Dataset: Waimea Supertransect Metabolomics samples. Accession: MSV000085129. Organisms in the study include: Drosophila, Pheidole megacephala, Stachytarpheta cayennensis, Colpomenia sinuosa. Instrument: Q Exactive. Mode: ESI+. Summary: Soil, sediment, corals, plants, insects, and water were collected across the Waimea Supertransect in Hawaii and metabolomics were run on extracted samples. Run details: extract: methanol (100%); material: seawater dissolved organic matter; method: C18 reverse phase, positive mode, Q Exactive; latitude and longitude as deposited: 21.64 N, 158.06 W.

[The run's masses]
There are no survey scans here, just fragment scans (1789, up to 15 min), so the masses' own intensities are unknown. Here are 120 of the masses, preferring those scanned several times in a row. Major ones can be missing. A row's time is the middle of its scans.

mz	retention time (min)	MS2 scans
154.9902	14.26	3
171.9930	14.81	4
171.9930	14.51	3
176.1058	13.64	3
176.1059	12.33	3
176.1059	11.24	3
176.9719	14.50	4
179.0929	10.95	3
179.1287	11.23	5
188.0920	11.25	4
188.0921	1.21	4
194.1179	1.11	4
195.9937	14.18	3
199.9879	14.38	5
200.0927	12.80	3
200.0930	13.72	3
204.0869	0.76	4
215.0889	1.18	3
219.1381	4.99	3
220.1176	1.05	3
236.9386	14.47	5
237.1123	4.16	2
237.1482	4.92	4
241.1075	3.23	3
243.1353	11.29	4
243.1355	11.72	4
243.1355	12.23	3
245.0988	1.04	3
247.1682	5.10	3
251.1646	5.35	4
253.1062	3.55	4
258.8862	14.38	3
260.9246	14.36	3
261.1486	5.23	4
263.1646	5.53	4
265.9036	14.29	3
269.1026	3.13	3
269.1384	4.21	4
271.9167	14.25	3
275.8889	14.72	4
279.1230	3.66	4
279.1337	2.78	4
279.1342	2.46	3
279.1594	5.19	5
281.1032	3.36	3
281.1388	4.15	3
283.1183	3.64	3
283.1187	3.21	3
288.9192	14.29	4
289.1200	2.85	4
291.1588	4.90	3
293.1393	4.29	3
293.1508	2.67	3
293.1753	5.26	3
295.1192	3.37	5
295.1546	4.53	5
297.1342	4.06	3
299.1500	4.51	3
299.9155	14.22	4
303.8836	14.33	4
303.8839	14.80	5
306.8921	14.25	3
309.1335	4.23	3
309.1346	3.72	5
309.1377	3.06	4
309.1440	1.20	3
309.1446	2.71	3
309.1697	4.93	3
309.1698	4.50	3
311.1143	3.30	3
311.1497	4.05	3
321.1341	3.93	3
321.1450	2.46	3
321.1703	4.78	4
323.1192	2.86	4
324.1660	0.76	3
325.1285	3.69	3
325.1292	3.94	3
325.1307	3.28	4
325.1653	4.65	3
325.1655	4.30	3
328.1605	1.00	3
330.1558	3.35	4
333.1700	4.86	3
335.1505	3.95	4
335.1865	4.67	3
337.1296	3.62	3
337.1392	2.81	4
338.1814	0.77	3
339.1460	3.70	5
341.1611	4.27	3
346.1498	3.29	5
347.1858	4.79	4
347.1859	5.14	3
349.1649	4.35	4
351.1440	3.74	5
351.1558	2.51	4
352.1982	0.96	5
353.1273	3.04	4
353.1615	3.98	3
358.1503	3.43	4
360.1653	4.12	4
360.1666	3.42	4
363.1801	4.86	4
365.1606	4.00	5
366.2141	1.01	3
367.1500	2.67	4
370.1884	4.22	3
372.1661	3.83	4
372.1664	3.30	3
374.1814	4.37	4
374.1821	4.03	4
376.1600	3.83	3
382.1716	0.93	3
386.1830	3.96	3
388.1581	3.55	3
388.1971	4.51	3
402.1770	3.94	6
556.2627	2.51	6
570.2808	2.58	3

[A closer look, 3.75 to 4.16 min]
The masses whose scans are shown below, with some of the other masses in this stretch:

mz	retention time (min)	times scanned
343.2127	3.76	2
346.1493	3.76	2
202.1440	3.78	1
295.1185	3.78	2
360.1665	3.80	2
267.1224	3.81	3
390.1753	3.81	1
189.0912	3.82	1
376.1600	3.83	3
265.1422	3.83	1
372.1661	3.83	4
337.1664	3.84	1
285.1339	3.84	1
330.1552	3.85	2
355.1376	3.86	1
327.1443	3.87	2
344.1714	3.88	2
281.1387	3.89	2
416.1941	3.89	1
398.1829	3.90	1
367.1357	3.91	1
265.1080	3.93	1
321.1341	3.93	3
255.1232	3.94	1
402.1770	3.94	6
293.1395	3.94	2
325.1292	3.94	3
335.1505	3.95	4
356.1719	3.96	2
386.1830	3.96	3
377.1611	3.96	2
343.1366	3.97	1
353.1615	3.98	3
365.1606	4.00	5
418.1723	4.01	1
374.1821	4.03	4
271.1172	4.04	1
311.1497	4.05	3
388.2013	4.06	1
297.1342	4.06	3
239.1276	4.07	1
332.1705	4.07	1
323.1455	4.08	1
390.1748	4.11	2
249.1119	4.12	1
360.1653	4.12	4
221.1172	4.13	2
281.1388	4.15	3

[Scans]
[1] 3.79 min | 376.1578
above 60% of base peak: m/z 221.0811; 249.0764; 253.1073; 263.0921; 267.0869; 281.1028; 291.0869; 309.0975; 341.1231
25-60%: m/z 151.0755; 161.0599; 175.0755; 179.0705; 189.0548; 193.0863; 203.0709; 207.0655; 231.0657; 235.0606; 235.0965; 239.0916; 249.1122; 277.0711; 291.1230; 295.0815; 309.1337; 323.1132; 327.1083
Likely formula C16H22O9 ([M+NH4]+, ion C16H26NO9+). (p = 0.99).
Assigned peaks: 151.0755 C9H11O2+; 161.0599 C10H9O2+; 175.0755 C11H11O2+; 179.0705 C10H11O3+; 189.0548 C11H9O3+; 193.0863 C11H13O3+; 203.0709 C12H11O3+; 231.0657 C13H11O4+; 235.0965 C13H15O4+; 239.0916 C12H15O5+; 249.0764 C13H13O5+; 249.1122 C14H17O4+; 253.1073 C13H17O5+; 263.0921 C14H15O5+; 267.0869 C13H15O6+; 277.0711 C14H13O6+; 281.1028 C14H17O6+; 291.0869 C15H15O6+; 295.0815 C14H15O7+; 309.0975 C15H17O7+; 323.1132 C16H19O7+ (2 H2O + NH3 lost); 327.1083 C15H19O8+; 341.1231 C16H21O8+ (H2O + NH3 lost)

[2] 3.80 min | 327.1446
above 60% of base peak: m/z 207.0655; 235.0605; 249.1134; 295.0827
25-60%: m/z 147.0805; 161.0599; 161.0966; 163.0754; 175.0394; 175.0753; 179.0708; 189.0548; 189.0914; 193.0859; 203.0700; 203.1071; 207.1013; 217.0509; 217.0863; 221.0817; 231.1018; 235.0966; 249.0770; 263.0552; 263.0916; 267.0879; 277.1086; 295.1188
Probably not a sample metabolite as such: calcium adduct ion, CaC13H28O5Na+. (p = 0.71)

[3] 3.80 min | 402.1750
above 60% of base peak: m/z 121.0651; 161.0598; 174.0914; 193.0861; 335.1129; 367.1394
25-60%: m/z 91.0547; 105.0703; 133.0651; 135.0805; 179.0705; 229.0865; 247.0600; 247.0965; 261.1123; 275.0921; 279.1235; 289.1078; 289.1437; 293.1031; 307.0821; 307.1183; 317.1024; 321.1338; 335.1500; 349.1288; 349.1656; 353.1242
Ion formula C18H28NO9+; adduct and structure open. This scan alone may not settle the call. (p = 0.93).
Assigned peaks: 91.0547 C7H7+; 105.0703 C8H9+; 121.0651 C8H9O+; 133.0651 C9H9O+; 135.0805 C9H11O+; 161.0598 C10H9O2+; 174.0914 C11H12NO+; 179.0705 C10H11O3+; 193.0861 C11H13O3+; 261.1123 C15H17O4+; 275.0921 C15H15O5+; 279.1235 C15H19O5+; 289.1078 C16H17O5+; 289.1437 C17H21O4+; 293.1031 C15H17O6+; 307.0821 C15H15O7+; 307.1183 C16H19O6+; 317.1024 C17H17O6+; 321.1338 C17H21O6+; 335.1129 C17H19O7+; 349.1288 C18H21O7+ (2 H2O + NH3 lost); 353.1242 C17H21O8+; 367.1394 C18H23O8+ (H2O + NH3 lost)

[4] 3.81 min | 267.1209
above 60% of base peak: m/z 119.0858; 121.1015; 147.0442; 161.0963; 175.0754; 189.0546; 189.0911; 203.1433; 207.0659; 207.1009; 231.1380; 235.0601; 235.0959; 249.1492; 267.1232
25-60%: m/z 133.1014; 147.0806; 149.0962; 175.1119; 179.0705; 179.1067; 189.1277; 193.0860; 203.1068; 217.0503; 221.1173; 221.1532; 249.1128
Ion formula probably C14H19O5+. This scan alone may not settle the call. (p = 0.80).
Assigned peaks: 119.0858 C9H11+; 121.1015 C9H13+; 133.1014 C10H13+; 147.0442 C9H7O2+; 147.0806 C10H11O+; 149.0962 C10H13O+; 161.0963 C11H13O+; 175.0754 C11H11O2+ (C3H8O3 lost); 175.1119 C12H15O+ (C2H4O4 lost); 179.0705 C10H11O3+ (C4H8O2 lost); 179.1067 C11H15O2+ (C3H4O3 lost); 189.0546 C11H9O3+; 189.0911 C12H13O2+ (C2H6O3 lost); 189.1277 C13H17O+ (CH2O4 lost); 193.0860 C11H13O3+ (C3H6O2 lost); 203.1068 C13H15O2+ (CH2O2 + H2O lost); 207.0659 C11H11O4+ (C3H8O lost); 221.1173 C13H17O3+ (CH2O2 lost); 235.0959 C13H15O4+ (CH4O lost); 249.1128 C14H17O4+ (H2O lost); 267.1232 C14H19O5+ (precursor)

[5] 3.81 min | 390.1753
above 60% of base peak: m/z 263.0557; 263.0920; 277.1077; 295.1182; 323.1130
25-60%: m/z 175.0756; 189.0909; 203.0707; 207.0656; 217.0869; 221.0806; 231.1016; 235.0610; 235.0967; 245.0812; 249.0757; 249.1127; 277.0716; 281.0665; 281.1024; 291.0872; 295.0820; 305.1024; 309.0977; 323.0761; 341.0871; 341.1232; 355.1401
Likely formula C17H24O9 ([M+NH4]+, ion C17H28NO9+). This scan alone may not settle the call. (p = 0.77).
Assigned peaks: 175.0756 C11H11O2+; 189.0909 C12H13O2+; 203.0707 C12H11O3+; 207.0656 C11H11O4+; 231.1016 C14H15O3+; 245.0812 C14H13O4+; 249.1127 C14H17O4+; 263.0920 C14H15O5+; 277.0716 C14H13O6+; 277.1077 C15H17O5+; 281.1024 C14H17O6+; 291.0872 C15H15O6+; 295.0820 C14H15O7+; 295.1182 C15H19O6+; 305.1024 C16H17O6+; 309.0977 C15H17O7+; 323.1130 C16H19O7+; 341.1232 C16H21O8+; 355.1401 C17H23O8+ (H2O + NH3 lost)

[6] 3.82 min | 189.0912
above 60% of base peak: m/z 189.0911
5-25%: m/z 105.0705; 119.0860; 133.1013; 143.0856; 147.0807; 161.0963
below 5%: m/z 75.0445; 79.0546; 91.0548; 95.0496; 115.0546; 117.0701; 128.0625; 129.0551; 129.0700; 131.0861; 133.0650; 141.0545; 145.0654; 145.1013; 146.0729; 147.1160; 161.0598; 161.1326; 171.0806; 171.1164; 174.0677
Ion formula C12H13O2+; adduct and structure open. (p = 0.99).
Assigned peaks: 75.0445 C3H7O2+; 79.0546 C6H7+; 91.0548 C7H7+ (C5H6O2 lost); 95.0496 C6H7O+ (C6H6O lost); 105.0705 C8H9+ (C4H4O2 lost); 115.0546 C9H7+ (C3H6O2 lost); 117.0701 C9H9+ (C3H4O2 lost); 119.0860 C9H11+ (C3H2O2 lost); 128.0625 C10H8+•; 129.0700 C10H9+ (C2H4O2 lost); 131.0861 C10H11+ (C2H2O2 lost); 133.0650 C9H9O+ (C3H4O lost); 133.1013 C10H13+ (C2O2 lost); 143.0856 C11H11+ (CH2O2 lost); 145.0654 C10H9O+ (C2H4O lost); 145.1013 C11H13+ (CO2 lost); 147.0807 C10H11O+ (C2H2O lost); 161.0598 C10H9O2+ (C2H4 lost); 161.0963 C11H13O+ (CO lost); 171.0806 C12H11O+ (H2O lost); 189.0911 C12H13O2+ (precursor)

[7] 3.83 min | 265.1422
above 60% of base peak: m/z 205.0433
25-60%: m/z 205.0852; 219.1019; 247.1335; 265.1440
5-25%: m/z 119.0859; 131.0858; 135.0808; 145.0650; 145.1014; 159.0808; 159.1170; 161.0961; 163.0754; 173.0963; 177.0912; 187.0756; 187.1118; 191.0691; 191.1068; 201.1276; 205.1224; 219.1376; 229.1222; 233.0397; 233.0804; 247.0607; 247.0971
Ion formula C15H21O4+; adduct and structure open. (p = 1.00).
Assigned peaks: 119.0859 C9H11+; 131.0858 C10H11+; 135.0808 C9H11O+; 145.0650 C10H9O+; 145.1014 C11H13+; 159.0808 C11H11O+; 159.1170 C12H15+; 161.0961 C11H13O+; 163.0754 C10H11O2+; 173.0963 C12H13O+ (C3H8O3 lost); 177.0912 C11H13O2+ (C4H8O2 lost); 187.0756 C12H11O2+; 187.1118 C13H15O+ (C2H6O3 lost); 191.1068 C12H15O2+ (C3H6O2 lost); 201.1276 C14H17O+ (CH2O2 + H2O lost); 205.1224 C13H17O2+ (C2H4O2 lost); 219.1019 C13H15O3+ (C2H6O lost); 219.1376 C14H19O2+ (CH2O2 lost); 229.1222 C15H17O2+ (2 H2O lost); 247.1335 C15H19O3+ (H2O lost); 265.1440 C15H21O4+ (precursor)

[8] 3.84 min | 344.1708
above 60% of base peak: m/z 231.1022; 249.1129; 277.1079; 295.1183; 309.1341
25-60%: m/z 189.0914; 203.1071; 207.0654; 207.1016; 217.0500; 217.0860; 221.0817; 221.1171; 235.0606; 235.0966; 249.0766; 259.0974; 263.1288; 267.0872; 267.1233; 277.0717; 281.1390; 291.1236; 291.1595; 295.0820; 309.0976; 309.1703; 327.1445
Likely formula C16H22O7 ([M+NH4]+, ion C16H26NO7+). (p = 0.97).
Assigned peaks: 189.0914 C12H13O2+; 203.1071 C13H15O2+; 207.1016 C12H15O3+; 217.0860 C13H13O3+; 221.1171 C13H17O3+; 231.1022 C14H15O3+; 235.0966 C13H15O4+; 249.0766 C13H13O5+; 249.1129 C14H17O4+; 259.0974 C15H15O4+; 263.1288 C15H19O4+; 267.0872 C13H15O6+; 267.1233 C14H19O5+ (C2H7NO2 lost); 277.1079 C15H17O5+; 281.1390 C15H21O5+ (CH5NO2 lost); 291.1236 C16H19O5+ (2 H2O + NH3 lost); 295.1183 C15H19O6+; 309.1341 C16H21O6+ (H2O + NH3 lost); 327.1445 C16H23O7+ (NH3 lost)

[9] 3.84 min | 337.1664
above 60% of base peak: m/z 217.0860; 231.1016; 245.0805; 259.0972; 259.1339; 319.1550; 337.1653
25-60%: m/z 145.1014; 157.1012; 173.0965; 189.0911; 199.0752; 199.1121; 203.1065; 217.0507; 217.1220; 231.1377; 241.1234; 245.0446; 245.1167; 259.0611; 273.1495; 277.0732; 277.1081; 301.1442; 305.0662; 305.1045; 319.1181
Likely formula C18H24O6 ([M+H]+, ion C18H25O6+). (p = 0.89).
Assigned peaks: 145.1014 C11H13+; 157.1012 C12H13+; 173.0965 C12H13O+; 189.0911 C12H13O2+; 199.1121 C14H15O+; 203.1065 C13H15O2+; 217.0860 C13H13O3+; 217.1220 C14H17O2+; 231.1016 C14H15O3+; 231.1377 C15H19O2+; 241.1234 C16H17O2+; 245.1167 C15H17O3+ (C3H8O3 lost); 259.0972 C15H15O4+; 259.1339 C16H19O3+ (C2H6O3 lost); 273.1495 C17H21O3+ (CH2O2 + H2O lost); 277.1081 C15H17O5+ (C3H8O lost); 301.1442 C18H21O4+ (2 H2O lost); 319.1550 C18H23O5+ (H2O lost); 337.1653 C18H25O6+ (precursor)

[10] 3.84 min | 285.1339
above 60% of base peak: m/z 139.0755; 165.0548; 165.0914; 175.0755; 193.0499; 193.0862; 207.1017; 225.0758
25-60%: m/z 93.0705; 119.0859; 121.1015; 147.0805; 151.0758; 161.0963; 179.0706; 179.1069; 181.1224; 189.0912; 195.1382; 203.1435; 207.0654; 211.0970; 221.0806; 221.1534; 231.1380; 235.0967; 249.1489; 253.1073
Likely formula C14H20O6 ([M+H]+, ion C14H21O6+). (p = 0.85).
Assigned peaks: 93.0705 C7H9+; 119.0859 C9H11+; 121.1015 C9H13+; 139.0755 C8H11O2+; 147.0805 C10H11O+; 151.0758 C9H11O2+; 161.0963 C11H13O+; 165.0548 C9H9O3+; 165.0914 C10H13O2+; 175.0755 C11H11O2+; 179.0706 C10H11O3+; 179.1069 C11H15O2+; 181.1224 C11H17O2+; 189.0912 C12H13O2+; 193.0862 C11H13O3+ (C3H8O3 lost); 195.1382 C12H19O2+ (C2H2O4 lost); 207.0654 C11H11O4+; 207.1017 C12H15O3+ (C2H6O3 lost); 211.0970 C11H15O4+ (C3H6O2 lost); 221.0806 C12H13O4+; 225.0758 C11H13O5+ (C3H8O lost); 235.0967 C13H15O4+; 253.1073 C13H17O5+ (CH4O lost)

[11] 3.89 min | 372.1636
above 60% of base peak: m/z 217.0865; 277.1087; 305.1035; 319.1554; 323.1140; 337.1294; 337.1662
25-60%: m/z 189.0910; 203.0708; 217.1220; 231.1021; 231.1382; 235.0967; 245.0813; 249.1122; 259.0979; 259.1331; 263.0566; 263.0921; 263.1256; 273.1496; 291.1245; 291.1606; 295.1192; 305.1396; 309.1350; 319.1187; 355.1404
Likely formula C17H22O8 ([M+NH4]+, ion C17H26NO8+). (p = 0.96).
Assigned peaks: 189.0910 C12H13O2+; 203.0708 C12H11O3+; 217.1220 C14H17O2+; 231.1021 C14H15O3+; 231.1382 C15H19O2+; 235.0967 C13H15O4+; 245.0813 C14H13O4+; 249.1122 C14H17O4+; 259.0979 C15H15O4+; 259.1331 C16H19O3+; 263.0921 C14H15O5+; 277.1087 C15H17O5+; 291.1245 C16H19O5+; 295.1192 C15H19O6+ (C2H7NO2 lost); 305.1035 C16H17O6+; 309.1350 C16H21O6+ (CH5NO2 lost); 319.1187 C17H19O6+ (2 H2O + NH3 lost); 323.1140 C16H19O7+; 337.1294 C17H21O7+ (H2O + NH3 lost); 355.1404 C17H23O8+ (NH3 lost)

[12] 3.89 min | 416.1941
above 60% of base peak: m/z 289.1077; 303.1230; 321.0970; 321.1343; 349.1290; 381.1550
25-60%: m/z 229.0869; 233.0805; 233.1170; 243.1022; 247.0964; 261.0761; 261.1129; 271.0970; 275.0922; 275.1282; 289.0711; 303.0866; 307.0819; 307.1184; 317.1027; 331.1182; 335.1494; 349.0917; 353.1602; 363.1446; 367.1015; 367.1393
Likely formula C19H26O9 ([M+NH4]+, ion C19H30NO9+). (p = 0.91).
Assigned peaks: 233.1170 C14H17O3+; 271.0970 C16H15O4+; 275.1282 C16H19O4+; 289.1077 C16H17O5+; 303.0866 C16H15O6+; 303.1230 C17H19O5+; 307.1184 C16H19O6+; 317.1027 C17H17O6+; 321.0970 C16H17O7+; 321.1343 C17H21O6+; 331.1182 C18H19O6+; 335.1494 C18H23O6+; 349.1290 C18H21O7+; 353.1602 C18H25O7+ (CH5NO2 lost); 363.1446 C19H23O7+ (2 H2O + NH3 lost); 367.1393 C18H23O8+; 381.1550 C19H25O8+ (H2O + NH3 lost)

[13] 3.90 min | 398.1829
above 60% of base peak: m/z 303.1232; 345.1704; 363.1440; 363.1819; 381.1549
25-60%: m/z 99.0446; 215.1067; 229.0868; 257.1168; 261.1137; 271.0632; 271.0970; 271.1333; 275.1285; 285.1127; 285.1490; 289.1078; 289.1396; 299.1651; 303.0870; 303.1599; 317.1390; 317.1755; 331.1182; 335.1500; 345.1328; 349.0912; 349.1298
Likely formula C19H24O8 ([M+NH4]+, ion C19H28NO8+). (p = 0.92).
Assigned peaks: 99.0446 C5H7O2+; 215.1067 C14H15O2+; 257.1168 C16H17O3+; 261.1137 C15H17O4+; 271.0970 C16H15O4+; 271.1333 C17H19O3+; 275.1285 C16H19O4+; 285.1127 C17H17O4+; 285.1490 C18H21O3+; 289.1078 C16H17O5+; 303.0870 C16H15O6+; 303.1232 C17H19O5+; 303.1599 C18H23O4+ (CH5NO4 lost); 317.1390 C18H21O5+; 331.1182 C18H19O6+; 335.1500 C18H23O6+ (CH5NO2 lost); 345.1328 C19H21O6+ (2 H2O + NH3 lost); 349.1298 C18H21O7+; 363.1440 C19H23O7+ (H2O + NH3 lost); 381.1549 C19H25O8+ (NH3 lost)

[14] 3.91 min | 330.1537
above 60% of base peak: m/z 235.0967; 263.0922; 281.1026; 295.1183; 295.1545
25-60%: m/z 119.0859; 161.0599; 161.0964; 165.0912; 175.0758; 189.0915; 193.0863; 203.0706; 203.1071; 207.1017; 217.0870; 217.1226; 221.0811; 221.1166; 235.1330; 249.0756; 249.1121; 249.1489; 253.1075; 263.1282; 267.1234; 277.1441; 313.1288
Probably not a sample metabolite as such: calcium adduct ion, CaC10H27N4O4Na+. (p = 0.58)

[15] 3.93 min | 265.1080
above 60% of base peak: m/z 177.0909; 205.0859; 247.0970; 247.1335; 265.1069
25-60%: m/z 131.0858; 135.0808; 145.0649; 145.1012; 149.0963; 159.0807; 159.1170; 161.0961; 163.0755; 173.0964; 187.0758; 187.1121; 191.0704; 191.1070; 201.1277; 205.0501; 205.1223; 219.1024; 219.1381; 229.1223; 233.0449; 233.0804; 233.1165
Ion formula C14H17O5+; adduct and structure open. (p = 0.96).
Assigned peaks: 131.0858 C10H11+; 135.0808 C9H11O+; 145.0649 C10H9O+; 145.1012 C11H13+; 149.0963 C10H13O+; 159.0807 C11H11O+; 159.1170 C12H15+; 161.0961 C11H13O+; 163.0755 C10H11O2+; 173.0964 C12H13O+ (C2H4O4 lost); 177.0909 C11H13O2+ (C3H4O3 lost); 187.0758 C12H11O2+ (C2H6O3 lost); 187.1121 C13H15O+ (CH2O4 lost); 191.0704 C11H11O3+ (C3H6O2 lost); 191.1070 C12H15O2+ (C2H2O3 lost); 205.0501 C11H9O4+ (C3H8O lost); 205.0859 C12H13O3+ (C2H4O2 lost); 219.1024 C13H15O3+ (CH2O2 lost); 233.0804 C13H13O4+ (CH4O lost); 247.0970 C14H15O4+ (H2O lost); 265.1069 C14H17O5+ (precursor)

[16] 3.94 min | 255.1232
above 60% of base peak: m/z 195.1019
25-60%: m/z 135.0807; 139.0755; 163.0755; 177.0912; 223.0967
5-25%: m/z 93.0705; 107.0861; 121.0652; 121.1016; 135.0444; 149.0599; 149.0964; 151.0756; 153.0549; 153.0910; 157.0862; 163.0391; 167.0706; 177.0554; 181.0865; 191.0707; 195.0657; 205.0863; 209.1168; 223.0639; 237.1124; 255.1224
Likely formula C13H18O5 ([M+H]+, ion C13H19O5+). (p = 0.88).
Assigned peaks: 93.0705 C7H9+; 107.0861 C8H11+; 121.0652 C8H9O+; 121.1016 C9H13+; 135.0444 C8H7O2+; 135.0807 C9H11O+; 139.0755 C8H11O2+; 149.0599 C9H9O2+; 149.0964 C10H13O+; 151.0756 C9H11O2+; 153.0549 C8H9O3+; 153.0910 C9H13O2+; 157.0862 C8H13O3+ (C5H6O2 lost); 163.0755 C10H11O2+ (C3H8O3 lost); 167.0706 C9H11O3+ (C4H8O2 lost); 177.0554 C10H9O3+; 177.0912 C11H13O2+ (C2H6O3 lost); 181.0865 C10H13O3+ (C3H6O2 lost); 191.0707 C11H11O3+; 195.0657 C10H11O4+ (C3H8O lost); 195.1019 C11H15O3+ (C2H4O2 lost); 205.0863 C12H13O3+; 209.1168 C12H17O3+ (CH2O2 lost); 223.0967 C12H15O4+ (CH4O lost); 237.1124 C13H17O4+ (H2O lost); 255.1224 C13H19O5+ (precursor)

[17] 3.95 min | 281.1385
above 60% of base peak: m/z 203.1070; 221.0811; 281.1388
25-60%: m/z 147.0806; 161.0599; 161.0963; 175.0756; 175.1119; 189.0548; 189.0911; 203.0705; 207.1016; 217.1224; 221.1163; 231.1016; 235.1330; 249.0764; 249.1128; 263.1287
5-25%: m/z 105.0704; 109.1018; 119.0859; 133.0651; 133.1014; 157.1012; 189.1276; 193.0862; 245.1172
Likely formula C15H20O5 ([M+H]+, ion C15H21O5+). (p = 0.84).
Assigned peaks: 105.0704 C8H9+; 109.1018 C8H13+; 119.0859 C9H11+; 133.0651 C9H9O+; 133.1014 C10H13+; 147.0806 C10H11O+; 157.1012 C12H13+; 161.0599 C10H9O2+; 161.0963 C11H13O+; 175.0756 C11H11O2+; 175.1119 C12H15O+; 189.0911 C12H13O2+ (C3H8O3 lost); 189.1276 C13H17O+ (C2H4O4 lost); 193.0862 C11H13O3+ (C4H8O2 lost); 203.0705 C12H11O3+; 203.1070 C13H15O2+ (C2H6O3 lost); 207.1016 C12H15O3+ (C3H6O2 lost); 217.1224 C14H17O2+ (CH2O2 + H2O lost); 221.0811 C12H13O4+ (C3H8O lost); 231.1016 C14H15O3+; 235.1330 C14H19O3+ (CH2O2 lost); 245.1172 C15H17O3+ (2 H2O lost); 249.1128 C14H17O4+ (CH4O lost); 263.1287 C15H19O4+ (H2O lost); 281.1388 C15H21O5+ (precursor)

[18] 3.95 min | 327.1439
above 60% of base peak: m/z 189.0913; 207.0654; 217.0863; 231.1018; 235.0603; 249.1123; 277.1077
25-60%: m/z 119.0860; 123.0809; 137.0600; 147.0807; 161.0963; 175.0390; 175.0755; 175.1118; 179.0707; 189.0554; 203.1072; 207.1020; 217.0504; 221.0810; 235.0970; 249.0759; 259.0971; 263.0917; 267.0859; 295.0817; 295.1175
Comes out with scan 8, and together they fit one molecule, C16H22O7, as [M+NH4]+ there and [M+H]+ here. So this ion is probably C16H23O7+.
Possible structures for C16H22O7 [M+H]+ (probability): Boletunone A, COCC1=CCC2(C)C(O)C3C(C)COC(=O)C3OC2(O)C1=O 0.07; COCC1=CCC2(C(O)C1=O)C1C(C)COC(=O)C1OC2(C)O 0.03; something else 0.90
Assigned peaks: 119.0860 C9H11+; 123.0809 C8H11O+; 137.0600 C8H9O2+; 147.0807 C10H11O+; 161.0963 C11H13O+; 175.0390 C10H7O3+; 175.0755 C11H11O2+; 175.1118 C12H15O+; 179.0707 C10H11O3+; 189.0913 C12H13O2+; 203.1072 C13H15O2+; 207.0654 C11H11O4+; 207.1020 C12H15O3+; 217.0863 C13H13O3+; 221.0810 C12H13O4+; 231.1018 C14H15O3+; 235.0970 C13H15O4+ (C3H8O3 lost); 249.0759 C13H13O5+; 249.1123 C14H17O4+ (C2H6O3 lost); 259.0971 C15H15O4+; 263.0917 C14H15O5+; 267.0859 C13H15O6+ (C3H8O lost); 277.1077 C15H17O5+; 295.1175 C15H19O6+ (CH4O lost)

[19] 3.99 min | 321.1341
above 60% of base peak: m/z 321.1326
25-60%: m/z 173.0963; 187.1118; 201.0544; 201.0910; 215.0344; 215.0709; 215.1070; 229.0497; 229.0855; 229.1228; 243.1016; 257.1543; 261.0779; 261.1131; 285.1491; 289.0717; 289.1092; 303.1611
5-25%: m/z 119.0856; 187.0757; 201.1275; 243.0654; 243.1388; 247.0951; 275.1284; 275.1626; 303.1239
Ion formula probably C17H21O6+. (p = 0.86).
Assigned peaks: 119.0856 C9H11+; 173.0963 C12H13O+; 187.0757 C12H11O2+; 187.1118 C13H15O+; 201.0544 C12H9O3+; 201.0910 C13H13O2+; 201.1275 C14H17O+; 215.0709 C13H11O3+; 215.1070 C14H15O2+; 229.0855 C14H13O3+ (C3H8O3 lost); 229.1228 C15H17O2+ (C2H4O4 lost); 243.0654 C14H11O4+; 243.1016 C15H15O3+ (C2H6O3 lost); 243.1388 C16H19O2+ (CH2O4 lost); 261.0779 C14H13O5+ (C3H8O lost); 261.1131 C15H17O4+ (C2H4O2 lost); 275.1284 C16H19O4+ (CH2O2 lost); 289.1092 C16H17O5+ (CH4O lost); 303.1239 C17H19O5+ (H2O lost); 321.1326 C17H21O6+ (precursor)

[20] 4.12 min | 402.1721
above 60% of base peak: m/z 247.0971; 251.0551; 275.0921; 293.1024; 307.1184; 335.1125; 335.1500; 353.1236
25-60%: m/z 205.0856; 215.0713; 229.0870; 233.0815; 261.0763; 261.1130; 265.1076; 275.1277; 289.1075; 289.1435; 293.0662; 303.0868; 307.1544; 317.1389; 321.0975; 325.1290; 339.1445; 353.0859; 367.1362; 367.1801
Likely metal adduct ion. (p = 0.56)

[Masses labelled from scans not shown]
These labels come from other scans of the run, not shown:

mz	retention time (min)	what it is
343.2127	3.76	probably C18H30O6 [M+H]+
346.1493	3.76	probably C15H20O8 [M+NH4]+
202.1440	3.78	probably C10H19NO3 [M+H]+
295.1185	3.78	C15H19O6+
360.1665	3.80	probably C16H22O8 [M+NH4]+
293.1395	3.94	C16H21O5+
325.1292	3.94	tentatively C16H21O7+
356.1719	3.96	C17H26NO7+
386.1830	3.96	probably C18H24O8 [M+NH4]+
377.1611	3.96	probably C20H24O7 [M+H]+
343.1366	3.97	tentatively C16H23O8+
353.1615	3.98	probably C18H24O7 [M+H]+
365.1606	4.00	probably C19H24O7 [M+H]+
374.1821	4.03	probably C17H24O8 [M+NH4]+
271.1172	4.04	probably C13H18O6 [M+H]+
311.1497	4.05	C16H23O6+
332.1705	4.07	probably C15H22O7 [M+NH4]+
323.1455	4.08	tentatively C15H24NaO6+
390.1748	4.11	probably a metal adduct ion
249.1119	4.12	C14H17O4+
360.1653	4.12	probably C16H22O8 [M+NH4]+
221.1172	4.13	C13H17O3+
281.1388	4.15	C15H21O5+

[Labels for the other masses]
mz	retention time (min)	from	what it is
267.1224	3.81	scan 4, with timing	probably [M+H-H2O]+ of the molecule that gives 285.1339 (C14H20O6)
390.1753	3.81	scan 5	probably C17H24O9 [M+NH4]+
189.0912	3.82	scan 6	C12H13O2+
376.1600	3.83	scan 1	probably C16H22O9 [M+NH4]+
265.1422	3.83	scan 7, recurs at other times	C15H21O4+ (perhaps background, or a peak's tail)
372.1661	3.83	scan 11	probably C17H22O8 [M+NH4]+
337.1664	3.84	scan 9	probably C18H24O6 [M+H]+
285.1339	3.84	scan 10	probably C14H20O6 [M+H]+
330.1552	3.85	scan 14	probably a calcium adduct ion
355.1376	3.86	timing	probably [M+H-H2O]+ of the molecule that gives 390.1753 (C17H24O9)
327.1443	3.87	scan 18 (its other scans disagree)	probably C16H22O7 [M+H]+
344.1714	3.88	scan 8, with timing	probably [M+NH4]+ of the molecule that gives 327.1443 (C16H22O7)
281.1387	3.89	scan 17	probably C15H20O5 [M+H]+
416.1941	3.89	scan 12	probably C19H26O9 [M+NH4]+
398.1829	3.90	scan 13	probably C19H24O8 [M+NH4]+
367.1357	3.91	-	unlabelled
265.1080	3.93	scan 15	C14H17O5+
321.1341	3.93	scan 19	tentatively C17H21O6+
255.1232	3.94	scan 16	probably C13H18O5 [M+H]+
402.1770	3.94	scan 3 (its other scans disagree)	probably C18H28NO9+
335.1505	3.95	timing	probably [M+H-H2O]+ of the molecule that gives 353.1615 (C18H24O7)
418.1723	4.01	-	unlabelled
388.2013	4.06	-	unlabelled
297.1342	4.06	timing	probably [M+H-H2O]+ of the molecule that gives 332.1705 (C15H22O7)
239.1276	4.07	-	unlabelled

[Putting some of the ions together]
- At 3.81 min, 2 masses probably come from one molecule, C17H24O9: 390.1753 [M+NH4]+ and 355.1376 [M+H-H2O]+.
- At 3.84 min, 2 masses probably come from one molecule, C14H20O6: 285.1339 [M+H]+ and 267.1224 [M+H-H2O]+.
- At 3.87 min, 2 masses probably come from one molecule, C16H22O7: 327.1443 [M+H]+ and 344.1714 [M+NH4]+.
- At 3.98 min, 2 masses probably come from one molecule, C18H24O7: 353.1615 [M+H]+ and 335.1505 [M+H-H2O]+.
- At 4.07 min, 2 masses probably come from one molecule, C15H22O7: 332.1705 [M+NH4]+ and 297.1342 [M+H-H2O]+.